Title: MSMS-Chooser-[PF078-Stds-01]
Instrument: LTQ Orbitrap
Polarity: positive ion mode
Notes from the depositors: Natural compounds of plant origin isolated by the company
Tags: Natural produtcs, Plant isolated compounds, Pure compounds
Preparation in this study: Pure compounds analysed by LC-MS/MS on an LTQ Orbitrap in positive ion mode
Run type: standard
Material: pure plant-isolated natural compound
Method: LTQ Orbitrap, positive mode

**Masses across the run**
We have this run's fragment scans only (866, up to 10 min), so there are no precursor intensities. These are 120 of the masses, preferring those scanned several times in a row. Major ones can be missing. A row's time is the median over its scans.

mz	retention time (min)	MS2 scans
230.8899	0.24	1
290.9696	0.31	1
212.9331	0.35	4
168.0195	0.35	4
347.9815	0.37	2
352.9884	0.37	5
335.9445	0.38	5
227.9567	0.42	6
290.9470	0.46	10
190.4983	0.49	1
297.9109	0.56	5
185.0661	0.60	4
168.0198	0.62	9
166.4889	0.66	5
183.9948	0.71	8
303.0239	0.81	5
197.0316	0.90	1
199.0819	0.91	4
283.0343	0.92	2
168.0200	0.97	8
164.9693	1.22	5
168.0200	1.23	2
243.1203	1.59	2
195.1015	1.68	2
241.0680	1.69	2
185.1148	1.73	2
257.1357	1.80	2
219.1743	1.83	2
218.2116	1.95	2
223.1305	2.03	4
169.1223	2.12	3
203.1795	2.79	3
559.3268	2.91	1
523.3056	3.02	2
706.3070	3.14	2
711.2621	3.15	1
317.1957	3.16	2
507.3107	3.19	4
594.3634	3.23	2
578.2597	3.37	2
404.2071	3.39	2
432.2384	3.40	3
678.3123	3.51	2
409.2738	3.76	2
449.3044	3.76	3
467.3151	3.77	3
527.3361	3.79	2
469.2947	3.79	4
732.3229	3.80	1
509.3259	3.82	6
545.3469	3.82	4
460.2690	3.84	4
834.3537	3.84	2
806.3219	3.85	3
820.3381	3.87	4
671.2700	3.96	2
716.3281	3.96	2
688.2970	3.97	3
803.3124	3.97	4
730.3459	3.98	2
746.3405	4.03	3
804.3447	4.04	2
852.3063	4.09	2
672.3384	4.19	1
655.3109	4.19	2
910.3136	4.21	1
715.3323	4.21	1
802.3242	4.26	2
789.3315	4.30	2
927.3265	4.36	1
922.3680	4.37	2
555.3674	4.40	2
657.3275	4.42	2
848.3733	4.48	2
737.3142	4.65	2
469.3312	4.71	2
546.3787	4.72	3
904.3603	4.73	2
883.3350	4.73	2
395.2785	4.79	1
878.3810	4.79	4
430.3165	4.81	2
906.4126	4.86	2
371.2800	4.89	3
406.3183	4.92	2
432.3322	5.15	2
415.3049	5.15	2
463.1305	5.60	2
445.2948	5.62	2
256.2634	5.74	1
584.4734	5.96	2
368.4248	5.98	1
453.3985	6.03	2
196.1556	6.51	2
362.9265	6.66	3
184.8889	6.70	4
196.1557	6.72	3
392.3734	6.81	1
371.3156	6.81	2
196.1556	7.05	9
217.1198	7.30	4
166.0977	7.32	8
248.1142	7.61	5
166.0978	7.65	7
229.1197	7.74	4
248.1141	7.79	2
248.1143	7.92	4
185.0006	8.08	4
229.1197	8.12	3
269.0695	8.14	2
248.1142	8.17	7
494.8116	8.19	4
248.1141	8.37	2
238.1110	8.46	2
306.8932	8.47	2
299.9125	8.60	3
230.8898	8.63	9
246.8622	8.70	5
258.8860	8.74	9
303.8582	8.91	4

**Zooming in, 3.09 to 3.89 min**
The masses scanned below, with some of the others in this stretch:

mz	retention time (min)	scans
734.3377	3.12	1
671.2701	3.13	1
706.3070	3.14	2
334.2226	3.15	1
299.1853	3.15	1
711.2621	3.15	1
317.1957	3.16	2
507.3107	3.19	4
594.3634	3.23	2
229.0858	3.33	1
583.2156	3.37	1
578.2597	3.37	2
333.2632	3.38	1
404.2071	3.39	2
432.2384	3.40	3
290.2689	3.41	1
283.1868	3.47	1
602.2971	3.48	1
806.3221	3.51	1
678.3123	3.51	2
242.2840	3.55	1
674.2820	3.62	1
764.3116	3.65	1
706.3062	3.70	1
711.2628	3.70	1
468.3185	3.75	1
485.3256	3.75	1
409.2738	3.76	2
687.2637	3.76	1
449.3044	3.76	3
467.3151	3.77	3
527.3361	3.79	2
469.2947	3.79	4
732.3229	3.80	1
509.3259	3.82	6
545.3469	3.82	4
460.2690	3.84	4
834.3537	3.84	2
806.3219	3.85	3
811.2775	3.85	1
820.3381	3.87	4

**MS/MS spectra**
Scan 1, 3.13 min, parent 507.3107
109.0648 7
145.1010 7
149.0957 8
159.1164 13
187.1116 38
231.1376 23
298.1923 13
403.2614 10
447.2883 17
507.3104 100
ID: Ion formula probably C32H43O5+.
Fragment ions: 109.0648: C7H9O+ | 145.1010: C11H13+ | 149.0957: C10H13O+ | 159.1164: C12H15+ | 187.1116: C13H15O+ | 231.1376: C15H19O2+ | 298.1923: C20H26O2+• | 403.2614: C28H35O2+ (C4H8O3 lost) | 447.2883: C30H39O3+ (C2H4O2 lost) | 507.3104: C32H43O5+ precursor

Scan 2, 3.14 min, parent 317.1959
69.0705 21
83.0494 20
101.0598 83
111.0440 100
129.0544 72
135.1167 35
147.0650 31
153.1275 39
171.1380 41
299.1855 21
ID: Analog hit: 3-hydroxydecanoyl glutamic acid | CCCCCCCC(O)CC(=O)NC(CCC(=O)O)C(=O)O | [M+H]+ | delta -0.9952 | +CH -N. Formula C16H28O6, [M+H]+. The scaffold is a hypothesis.
Fragment ions: 69.0705: C5H9+ | 83.0494: C5H7O+ | 101.0598: C5H9O2+ | 129.0544: C6H9O3+ (C10H20O3 lost) | 135.1167: C10H15+ (C6H14O6 lost) | 147.0650: C6H11O4+ (C10H18O2 lost) | 153.1275: C10H17O+ (C6H12O5 lost) | 299.1855: C16H27O5+ (H2O lost)

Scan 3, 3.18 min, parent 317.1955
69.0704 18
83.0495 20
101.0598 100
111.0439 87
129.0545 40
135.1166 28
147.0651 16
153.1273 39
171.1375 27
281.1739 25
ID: Ion formula C16H29O6+; adduct and structure open.
Fragment ions: 69.0704: C5H9+ | 83.0495: C5H7O+ | 101.0598: C5H9O2+ | 111.0439: C6H7O2+ | 129.0545: C6H9O3+ (C10H20O3 lost) | 135.1166: C10H15+ (C6H14O6 lost) | 147.0651: C6H11O4+ (C10H18O2 lost) | 153.1273: C10H17O+ (C6H12O5 lost) | 171.1375: C10H19O2+ (C6H10O4 lost) | 281.1739: C16H25O4+ (2 H2O lost)

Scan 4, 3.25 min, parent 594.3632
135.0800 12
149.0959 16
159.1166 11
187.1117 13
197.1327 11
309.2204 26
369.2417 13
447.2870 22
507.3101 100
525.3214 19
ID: Ion formula probably C32H52NO9+.
Fragment ions: 135.0800: C9H11O+ | 149.0959: C10H13O+ | 159.1166: C12H15+ | 187.1117: C13H15O+ | 197.1327: C15H17+ | 309.2204: C22H29O+ | 369.2417: C24H33O3+ | 447.2870: C30H39O3+

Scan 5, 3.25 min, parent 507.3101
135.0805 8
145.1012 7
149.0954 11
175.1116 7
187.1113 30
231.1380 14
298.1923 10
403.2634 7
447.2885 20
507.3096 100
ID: Ion formula probably C32H43O5+.
Fragment ions: 135.0805: C9H11O+ | 145.1012: C11H13+ | 149.0954: C10H13O+ | 175.1116: C12H15O+ | 187.1113: C13H15O+ | 231.1380: C15H19O2+ | 298.1923: C20H26O2+• | 403.2634: C28H35O2+ (C4H8O3 lost) | 447.2885: C30H39O3+ (C2H4O2 lost) | 507.3096: C32H43O5+ precursor
Chance of each structure for C32H42O5 [M+H]+: CC(=O)OCC1(C2=CC(=O)C3=CCCC(C)C3(C)C2)CCC(CO)C2=C1C(=O)C1=CCCC(C)C1(C)C2 (in silico) 7% | CCOC(C)OC1CC(OC(=O)c2ccccc2)C2(C)CCC3c4ccc(OC)cc4CC(C)C3C12C 3% | not listed 90%

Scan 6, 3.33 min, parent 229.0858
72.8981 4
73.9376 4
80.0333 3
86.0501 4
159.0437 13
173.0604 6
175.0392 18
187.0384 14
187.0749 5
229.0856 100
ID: Ion formula C14H13O3+; adduct and structure open.
Fragment ions: 159.0437: C10H7O2+ (C4H6O lost) | 173.0604: C11H9O2+ (C3H4O lost) | 175.0392: C10H7O3+ (C4H6 lost) | 187.0384: C11H7O3+ (C3H6 lost) | 187.0749: C12H11O2+ (C2H2O lost) | 229.0856: C14H13O3+ precursor
Chance of each structure: CC1(C)Oc2ccc3ccc(=O)oc3c2CC1O as [M+H-H2O]+ 10% | Seselin, CC1(C)C=Cc2c(ccc3ccc(=O)oc23)O1 as [M+H]+ 5% | angenomalin, C=C(C)C1Cc2c(ccc3ccc(=O)oc23)O1 as [M+H]+ 4% | not listed 81%

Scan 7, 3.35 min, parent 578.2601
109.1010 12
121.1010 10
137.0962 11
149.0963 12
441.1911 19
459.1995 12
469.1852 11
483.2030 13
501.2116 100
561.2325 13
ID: Ion C29H40NO11+, likely [M+NH4]+ of C29H36O11; structure open.
Fragment ions: 109.1010: C8H13+ | 121.1010: C9H13+ | 137.0962: C9H13O+ | 149.0963: C10H13O+ | 441.1911: C25H29O7+ (C4H11NO4 lost) | 459.1995: C25H31O8+ (C4H9NO3 lost) | 469.1852: C26H29O8+ | 483.2030: C27H31O8+ | 501.2116: C27H33O9+ (C2H7NO2 lost) | 561.2325: C29H37O11+ (NH3 lost)

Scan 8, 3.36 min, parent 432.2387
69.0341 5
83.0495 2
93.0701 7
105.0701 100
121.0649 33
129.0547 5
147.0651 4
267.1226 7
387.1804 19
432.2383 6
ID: Ion formula probably C24H34NO6+.
Fragment ions: 69.0341: C4H5O+ | 93.0701: C7H9+ | 105.0701: C8H9+ | 121.0649: C8H9O+ | 129.0547: C6H9O3+ | 147.0651: C6H11O4+ | 267.1226: C14H19O5+ (C10H15NO lost) | 387.1804: C22H27O6+ (C2H7N lost) | 432.2383: C24H34NO6+ precursor

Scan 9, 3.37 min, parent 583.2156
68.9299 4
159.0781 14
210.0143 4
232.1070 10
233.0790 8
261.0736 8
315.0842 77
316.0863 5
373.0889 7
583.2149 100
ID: Elutes with scan 7, and together they fit one molecule, C29H36O11, as [M+NH4]+ there and [M+Na]+ here. That would make the ion C29H36NaO11+.
Fragment ions: 159.0781: C9H12NaO+ | 232.1070: C12H17NaO3+• | 233.0790: C11H14NaO4+ | 261.0736: C12H14NaO5+ | 373.0889: C17H18NaO8+ | 583.2149: C29H36NaO11+ precursor

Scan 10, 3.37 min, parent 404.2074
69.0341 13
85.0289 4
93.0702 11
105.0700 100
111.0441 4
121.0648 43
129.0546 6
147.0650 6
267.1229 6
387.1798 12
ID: Ion C22H30NO6+, likely [M+NH4]+ of C22H26O6; structure open.
Fragment ions: 69.0341: C4H5O+ | 93.0702: C7H9+ | 105.0700: C8H9+ | 111.0441: C6H7O2+ | 121.0648: C8H9O+ | 129.0546: C6H9O3+ | 147.0650: C6H11O4+ | 267.1229: C14H19O5+ (C8H11NO lost) | 387.1798: C22H27O6+ (NH3 lost)
Chance of each structure for C22H26O6 [M+NH4]+: Cc1ccc(C2OC3COC(c4ccc(C)cc4)OC3C(C(O)CO)O2)cc1 47% | Cc1ccc(C2OCC(C(O)C(O)C3COC(c4ccc(C)cc4)O3)O2)cc1 9% | Cc1ccccc1C1OC2COC(c3ccccc3C)OC2C(C(O)CO)O1 4% | Cc1ccc(C2OCC(C3OC(c4ccc(C)cc4)OC3C(O)CO)O2)cc1 3% | not listed 37%

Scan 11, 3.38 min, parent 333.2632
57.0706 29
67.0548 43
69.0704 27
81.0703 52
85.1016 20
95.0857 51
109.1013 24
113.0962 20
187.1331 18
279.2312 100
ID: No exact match. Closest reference: FA 18:1;O2 ([M+H]+ 315.2530), shifted by +18.0106 (+H2O). Ion formula C18H37O5+. Treat the relationship as a lead only.
Fragment ions: 57.0706: C4H9+ | 67.0548: C5H7+ | 69.0704: C5H9+ | 81.0703: C6H9+ | 85.1016: C6H13+ | 95.0857: C7H11+ | 109.1013: C8H13+ | 113.0962: C7H13O+ | 187.1331: C10H19O3+ (C8H18O2 lost) | 279.2312: C18H31O2+ (3 H2O lost)

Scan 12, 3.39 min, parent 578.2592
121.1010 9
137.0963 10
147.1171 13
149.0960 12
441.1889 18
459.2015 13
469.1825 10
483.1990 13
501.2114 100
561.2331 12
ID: Ion C29H40NO11+, likely [M+NH4]+ of C29H36O11; structure open.
Fragment ions: 121.1010: C9H13+ | 137.0963: C9H13O+ | 147.1171: C11H15+ | 149.0960: C10H13O+ | 441.1889: C25H29O7+ (C4H11NO4 lost) | 459.2015: C25H31O8+ (C4H9NO3 lost) | 469.1825: C26H29O8+ | 483.1990: C27H31O8+ | 501.2114: C27H33O9+ (C2H7NO2 lost) | 561.2331: C29H37O11+ (NH3 lost)

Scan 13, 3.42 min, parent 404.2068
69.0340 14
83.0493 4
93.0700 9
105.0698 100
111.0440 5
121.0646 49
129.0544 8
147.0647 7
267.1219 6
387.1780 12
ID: Ion C22H30NO6+, likely [M+NH4]+ of C22H26O6; structure open.
Fragment ions: 69.0340: C4H5O+ | 83.0493: C5H7O+ | 93.0700: C7H9+ | 105.0698: C8H9+ | 111.0440: C6H7O2+ | 121.0646: C8H9O+ | 129.0544: C6H9O3+ | 147.0647: C6H11O4+ | 267.1219: C14H19O5+ (C8H11NO lost) | 387.1780: C22H27O6+ (NH3 lost)
Chance of each structure for C22H26O6 [M+NH4]+: Cc1ccc(C2OC3COC(c4ccc(C)cc4)OC3C(C(O)CO)O2)cc1 47% | Cc1ccc(C2OCC(C(O)C(O)C3COC(c4ccc(C)cc4)O3)O2)cc1 9% | Cc1ccccc1C1OC2COC(c3ccccc3C)OC2C(C(O)CO)O1 4% | Cc1ccc(C2OCC(C3OC(c4ccc(C)cc4)OC3C(O)CO)O2)cc1 3% | not listed 37%

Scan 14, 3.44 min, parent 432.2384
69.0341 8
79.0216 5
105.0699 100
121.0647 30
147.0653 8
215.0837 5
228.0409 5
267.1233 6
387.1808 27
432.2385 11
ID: Ion formula probably C24H34NO6+.
Fragment ions: 69.0341: C4H5O+ | 105.0699: C8H9+ | 121.0647: C8H9O+ | 147.0653: C6H11O4+ | 267.1233: C14H19O5+ (C10H15NO lost) | 387.1808: C22H27O6+ (C2H7N lost) | 432.2385: C24H34NO6+ precursor

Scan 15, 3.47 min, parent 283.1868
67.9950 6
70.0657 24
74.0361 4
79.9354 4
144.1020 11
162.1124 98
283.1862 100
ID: Likely Bis-tris propane, OCC(CO)(CO)NCCCNC(CO)(CO)CO (C11H26N2O6, [M+H]+).
Fragment ions: 70.0657: C4H8N+ | 144.1020: C7H14NO2+ | 162.1124: C7H16NO3+ from *CCCNC(CO)(CO)CO | 283.1862: C11H27N2O6+ precursor
Chance of each structure for C11H26N2O6 [M+H]+: Bis-tris propane, OCC(CO)(CO)NCCCNC(CO)(CO)CO 73% | not listed 27%

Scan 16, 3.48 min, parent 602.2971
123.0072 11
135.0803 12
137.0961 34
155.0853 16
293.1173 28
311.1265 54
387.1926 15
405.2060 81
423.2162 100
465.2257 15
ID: Tentative formulas, best first: C32H44NO10+, score 0.47. Low-mass fragments fit 155.0853 C12H11+.

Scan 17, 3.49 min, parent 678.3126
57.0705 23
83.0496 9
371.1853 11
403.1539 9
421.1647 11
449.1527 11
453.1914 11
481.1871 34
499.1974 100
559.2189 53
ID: Ion C34H48NO13+, likely [M+NH4]+ of C34H44O13; structure open.
Fragment ions: 57.0705: C4H9+ | 83.0496: C5H7O+ | 371.1853: C22H27O5+ | 449.1527: C18H27NO12+• | 453.1914: C26H29O7+ | 499.1974: C27H31O9+ (C7H17NO4 lost) | 559.2189: C29H35O11+ (C5H13NO2 lost)

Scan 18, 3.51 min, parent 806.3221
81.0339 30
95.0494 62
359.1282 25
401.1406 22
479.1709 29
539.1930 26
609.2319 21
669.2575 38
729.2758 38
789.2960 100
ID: Ion formula probably C39H52NO17+.
Fragment ions: 81.0339: C5H5O+ | 95.0494: C6H7O+ | 359.1282: C23H19O4+ | 479.1709: C27H27O8+ | 539.1930: C29H31O10+ | 609.2319: C33H37O11+ (C6H15NO6 lost) | 729.2758: C37H45O15+ (C2H7NO2 lost) | 789.2960: C39H49O17+ (NH3 lost)

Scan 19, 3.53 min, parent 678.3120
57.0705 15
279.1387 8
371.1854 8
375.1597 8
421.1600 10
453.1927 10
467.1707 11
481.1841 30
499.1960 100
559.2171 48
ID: Ion C34H48NO13+, likely [M+NH4]+ of C34H44O13; structure open.
Fragment ions: 57.0705: C4H9+ | 279.1387: C19H19O2+ | 371.1854: C22H27O5+ | 453.1927: C26H29O7+ | 499.1960: C27H31O9+ (C7H17NO4 lost) | 559.2171: C29H35O11+ (C5H13NO2 lost)

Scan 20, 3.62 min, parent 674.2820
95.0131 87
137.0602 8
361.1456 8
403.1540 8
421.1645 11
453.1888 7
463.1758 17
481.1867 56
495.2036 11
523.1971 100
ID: Tentative formulas, best first: C34H44NO13+, score 0.16. Low-mass fragments fit 95.0131 C5H3O2+.

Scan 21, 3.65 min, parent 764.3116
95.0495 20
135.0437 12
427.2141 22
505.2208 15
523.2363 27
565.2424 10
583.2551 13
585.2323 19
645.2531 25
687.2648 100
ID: Low-mass fragments fit 95.0495 C6H7O+.

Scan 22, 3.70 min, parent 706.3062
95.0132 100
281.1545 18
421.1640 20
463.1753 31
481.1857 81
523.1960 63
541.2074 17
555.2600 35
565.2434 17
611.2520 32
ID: Ion formula probably C35H48NO14+.
Fragment ions: 95.0132: C5H3O2+ | 281.1545: C19H21O2+ | 421.1640: C25H25O6+ | 481.1857: C27H29O8+ | 541.2074: C29H33O10+ (C6H15NO4 lost) | 555.2600: C31H39O9+ (C4H9NO5 lost) | 565.2434: C32H37O9+ | 611.2520: C33H39O11+

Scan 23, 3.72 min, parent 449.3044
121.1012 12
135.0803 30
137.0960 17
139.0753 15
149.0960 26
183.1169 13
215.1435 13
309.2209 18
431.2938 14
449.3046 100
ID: Ion formula probably C30H41O3+.
Fragment ions: 121.1012: C9H13+ | 135.0803: C9H11O+ | 137.0960: C9H13O+ | 139.0753: C8H11O2+ | 149.0960: C10H13O+ | 183.1169: C14H15+ | 215.1435: C15H19O+ | 309.2209: C22H29O+ (C8H12O2 lost) | 431.2938: C30H39O2+ (H2O lost) | 449.3046: C30H41O3+ precursor

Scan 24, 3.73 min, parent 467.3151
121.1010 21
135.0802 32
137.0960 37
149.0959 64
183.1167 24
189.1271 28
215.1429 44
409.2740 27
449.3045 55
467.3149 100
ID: Ion formula C30H43O4+; adduct and structure open.
Fragment ions: 121.1010: C9H13+ | 135.0802: C9H11O+ | 137.0960: C9H13O+ | 149.0959: C10H13O+ | 183.1167: C14H15+ | 189.1271: C13H17O+ | 215.1429: C15H19O+ | 409.2740: C27H37O3+ (C3H6O lost) | 449.3045: C30H41O3+ (H2O lost) | 467.3149: C30H43O4+ precursor

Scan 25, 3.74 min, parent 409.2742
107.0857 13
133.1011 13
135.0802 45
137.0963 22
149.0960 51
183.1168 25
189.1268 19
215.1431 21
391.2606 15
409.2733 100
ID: The ion is best explained as C27H37O3+.
Fragment ions: 107.0857: C8H11+ | 133.1011: C10H13+ | 135.0802: C9H11O+ | 137.0963: C9H13O+ | 149.0960: C10H13O+ | 183.1168: C14H15+ | 189.1268: C13H17O+ | 215.1431: C15H19O+ (C12H18O2 lost) | 391.2606: C27H35O2+ (H2O lost) | 409.2733: C27H37O3+ precursor

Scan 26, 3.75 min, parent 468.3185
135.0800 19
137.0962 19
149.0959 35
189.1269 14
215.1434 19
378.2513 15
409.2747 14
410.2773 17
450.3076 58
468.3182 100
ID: Ion formula C30H43O4+; adduct and structure open. The selected precursor is its M+1 isotope peak.

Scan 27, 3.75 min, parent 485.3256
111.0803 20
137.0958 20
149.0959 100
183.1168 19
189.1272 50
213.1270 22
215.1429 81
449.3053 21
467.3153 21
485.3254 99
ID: Ion formula C30H45O5+; adduct and structure open.
Fragment ions: 111.0803: C7H11O+ | 137.0958: C9H13O+ | 149.0959: C10H13O+ | 183.1168: C14H15+ | 189.1272: C13H17O+ | 213.1270: C15H17O+ | 215.1429: C15H19O+ | 449.3053: C30H41O3+ (2 H2O lost) | 467.3153: C30H43O4+ (H2O lost) | 485.3254: C30H45O5+ precursor

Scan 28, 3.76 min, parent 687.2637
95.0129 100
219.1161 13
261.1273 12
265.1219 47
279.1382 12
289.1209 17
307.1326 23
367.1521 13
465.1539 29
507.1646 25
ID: Tentative formulas, best first: C35H43O14+, score 0.21. Low-mass fragments fit 95.0129 C5H3O2+.

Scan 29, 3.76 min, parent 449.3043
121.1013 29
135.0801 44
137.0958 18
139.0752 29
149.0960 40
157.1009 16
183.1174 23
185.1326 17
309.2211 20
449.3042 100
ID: Ion formula probably C30H41O3+.
Fragment ions: 121.1013: C9H13+ | 135.0801: C9H11O+ | 137.0958: C9H13O+ | 139.0752: C8H11O2+ | 149.0960: C10H13O+ | 157.1009: C12H13+ | 183.1174: C14H15+ | 185.1326: C14H17+ | 309.2211: C22H29O+ (C8H12O2 lost) | 449.3042: C30H41O3+ precursor

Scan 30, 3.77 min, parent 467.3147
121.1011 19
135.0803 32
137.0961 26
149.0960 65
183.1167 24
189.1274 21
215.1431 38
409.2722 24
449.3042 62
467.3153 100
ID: Ion formula C30H43O4+; adduct and structure open.
Fragment ions: 121.1011: C9H13+ | 135.0803: C9H11O+ | 137.0961: C9H13O+ | 149.0960: C10H13O+ | 183.1167: C14H15+ | 189.1274: C13H17O+ | 215.1431: C15H19O+ | 409.2722: C27H37O3+ (C3H6O lost) | 449.3042: C30H41O3+ (H2O lost) | 467.3153: C30H43O4+ precursor

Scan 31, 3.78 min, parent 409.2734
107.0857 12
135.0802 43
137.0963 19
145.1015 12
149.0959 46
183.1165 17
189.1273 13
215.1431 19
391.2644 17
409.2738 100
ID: The ion is best explained as C27H37O3+.
Fragment ions: 107.0857: C8H11+ | 135.0802: C9H11O+ | 137.0963: C9H13O+ | 145.1015: C11H13+ | 149.0959: C10H13O+ | 183.1165: C14H15+ | 189.1273: C13H17O+ | 215.1431: C15H19O+ (C12H18O2 lost) | 391.2644: C27H35O2+ (H2O lost) | 409.2738: C27H37O3+ precursor

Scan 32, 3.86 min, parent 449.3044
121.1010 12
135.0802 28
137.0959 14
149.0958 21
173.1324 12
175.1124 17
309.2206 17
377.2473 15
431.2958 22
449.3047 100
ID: Ion formula probably C30H41O3+.
Fragment ions: 121.1010: C9H13+ | 135.0802: C9H11O+ | 137.0959: C9H13O+ | 149.0958: C10H13O+ | 173.1324: C13H17+ | 175.1124: C12H15O+ | 309.2206: C22H29O+ (C8H12O2 lost) | 377.2473: C26H33O2+ (C4H8O lost) | 431.2958: C30H39O2+ (H2O lost) | 449.3047: C30H41O3+ precursor

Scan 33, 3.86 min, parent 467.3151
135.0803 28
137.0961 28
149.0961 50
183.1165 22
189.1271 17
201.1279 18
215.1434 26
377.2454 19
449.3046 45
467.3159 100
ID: Ion formula C30H43O4+; adduct and structure open.
Fragment ions: 135.0803: C9H11O+ | 137.0961: C9H13O+ | 149.0961: C10H13O+ | 183.1165: C14H15+ | 189.1271: C13H17O+ | 201.1279: C14H17O+ | 215.1434: C15H19O+ | 377.2454: C26H33O2+ (C4H10O2 lost) | 449.3046: C30H41O3+ (H2O lost) | 467.3159: C30H43O4+ precursor

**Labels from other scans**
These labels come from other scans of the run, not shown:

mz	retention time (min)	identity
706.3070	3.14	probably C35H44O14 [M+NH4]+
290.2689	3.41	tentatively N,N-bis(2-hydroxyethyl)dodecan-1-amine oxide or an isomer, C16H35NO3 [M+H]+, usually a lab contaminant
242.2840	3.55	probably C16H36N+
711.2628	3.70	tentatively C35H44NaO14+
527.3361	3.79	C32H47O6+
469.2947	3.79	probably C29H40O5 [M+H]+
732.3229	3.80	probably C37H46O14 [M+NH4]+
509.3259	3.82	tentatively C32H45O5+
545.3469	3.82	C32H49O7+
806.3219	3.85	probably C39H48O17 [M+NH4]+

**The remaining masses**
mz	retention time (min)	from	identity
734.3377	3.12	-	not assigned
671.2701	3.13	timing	probably [M+H-H2O]+ of the molecule that gives 706.3070 (C35H44O14)
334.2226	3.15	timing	probably [M+NH4]+ of the molecule that gives 317.1957 (C16H28O6)
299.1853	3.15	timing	probably [M+H-H2O]+ of the molecule that gives 317.1957 (C16H28O6)
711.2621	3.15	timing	probably [M+Na]+ of the molecule that gives 706.3070 (C35H44O14)
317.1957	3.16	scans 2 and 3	probably C16H28O6 [M+H]+
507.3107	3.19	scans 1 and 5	tentatively C32H43O5+
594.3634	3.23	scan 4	tentatively C32H52NO9+
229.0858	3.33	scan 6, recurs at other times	C14H13O3+ (perhaps background, or a peak's tail)
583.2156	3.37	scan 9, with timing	probably [M+Na]+ of the molecule that gives 578.2597 (C29H36O11)
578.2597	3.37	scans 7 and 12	probably C29H36O11 [M+NH4]+
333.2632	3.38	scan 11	C18H37O5+
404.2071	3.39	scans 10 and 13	probably C22H26O6 [M+NH4]+
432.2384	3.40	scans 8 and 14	tentatively C24H34NO6+
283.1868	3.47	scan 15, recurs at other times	likely Bis-tris propane, C11H26N2O6 [M+H]+, usually a lab contaminant (perhaps background, or a peak's tail)
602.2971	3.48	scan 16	not assigned
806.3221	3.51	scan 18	tentatively C39H52NO17+
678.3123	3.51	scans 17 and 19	probably C34H44O13 [M+NH4]+
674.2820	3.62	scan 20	not assigned
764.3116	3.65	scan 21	not assigned
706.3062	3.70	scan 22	tentatively C35H48NO14+
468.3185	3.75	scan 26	perhaps an isotope peak of C30H43O4+
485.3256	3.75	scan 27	C30H45O5+
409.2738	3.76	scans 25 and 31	C27H37O3+
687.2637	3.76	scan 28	not assigned
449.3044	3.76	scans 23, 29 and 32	tentatively C30H41O3+
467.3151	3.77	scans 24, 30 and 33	C30H43O4+
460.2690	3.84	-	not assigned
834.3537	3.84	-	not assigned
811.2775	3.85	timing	probably [M+Na]+ of the molecule that gives 806.3219 (C39H48O17)
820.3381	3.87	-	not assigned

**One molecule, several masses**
- At 3.14 min, 3 masses probably come from one molecule, C35H44O14: 706.3070 [M+NH4]+, 711.2621 [M+Na]+ and 671.2701 [M+H-H2O]+.
- At 3.16 min, 3 masses probably come from one molecule, C16H28O6: 317.1957 [M+H]+, 334.2226 [M+NH4]+ and 299.1853 [M+H-H2O]+.
- At 3.37 min, 2 masses probably come from one molecule, C29H36O11: 578.2597 [M+NH4]+ and 583.2156 [M+Na]+.
- At 3.85 min, 2 masses probably come from one molecule, C39H48O17: 806.3219 [M+NH4]+ and 811.2775 [M+Na]+.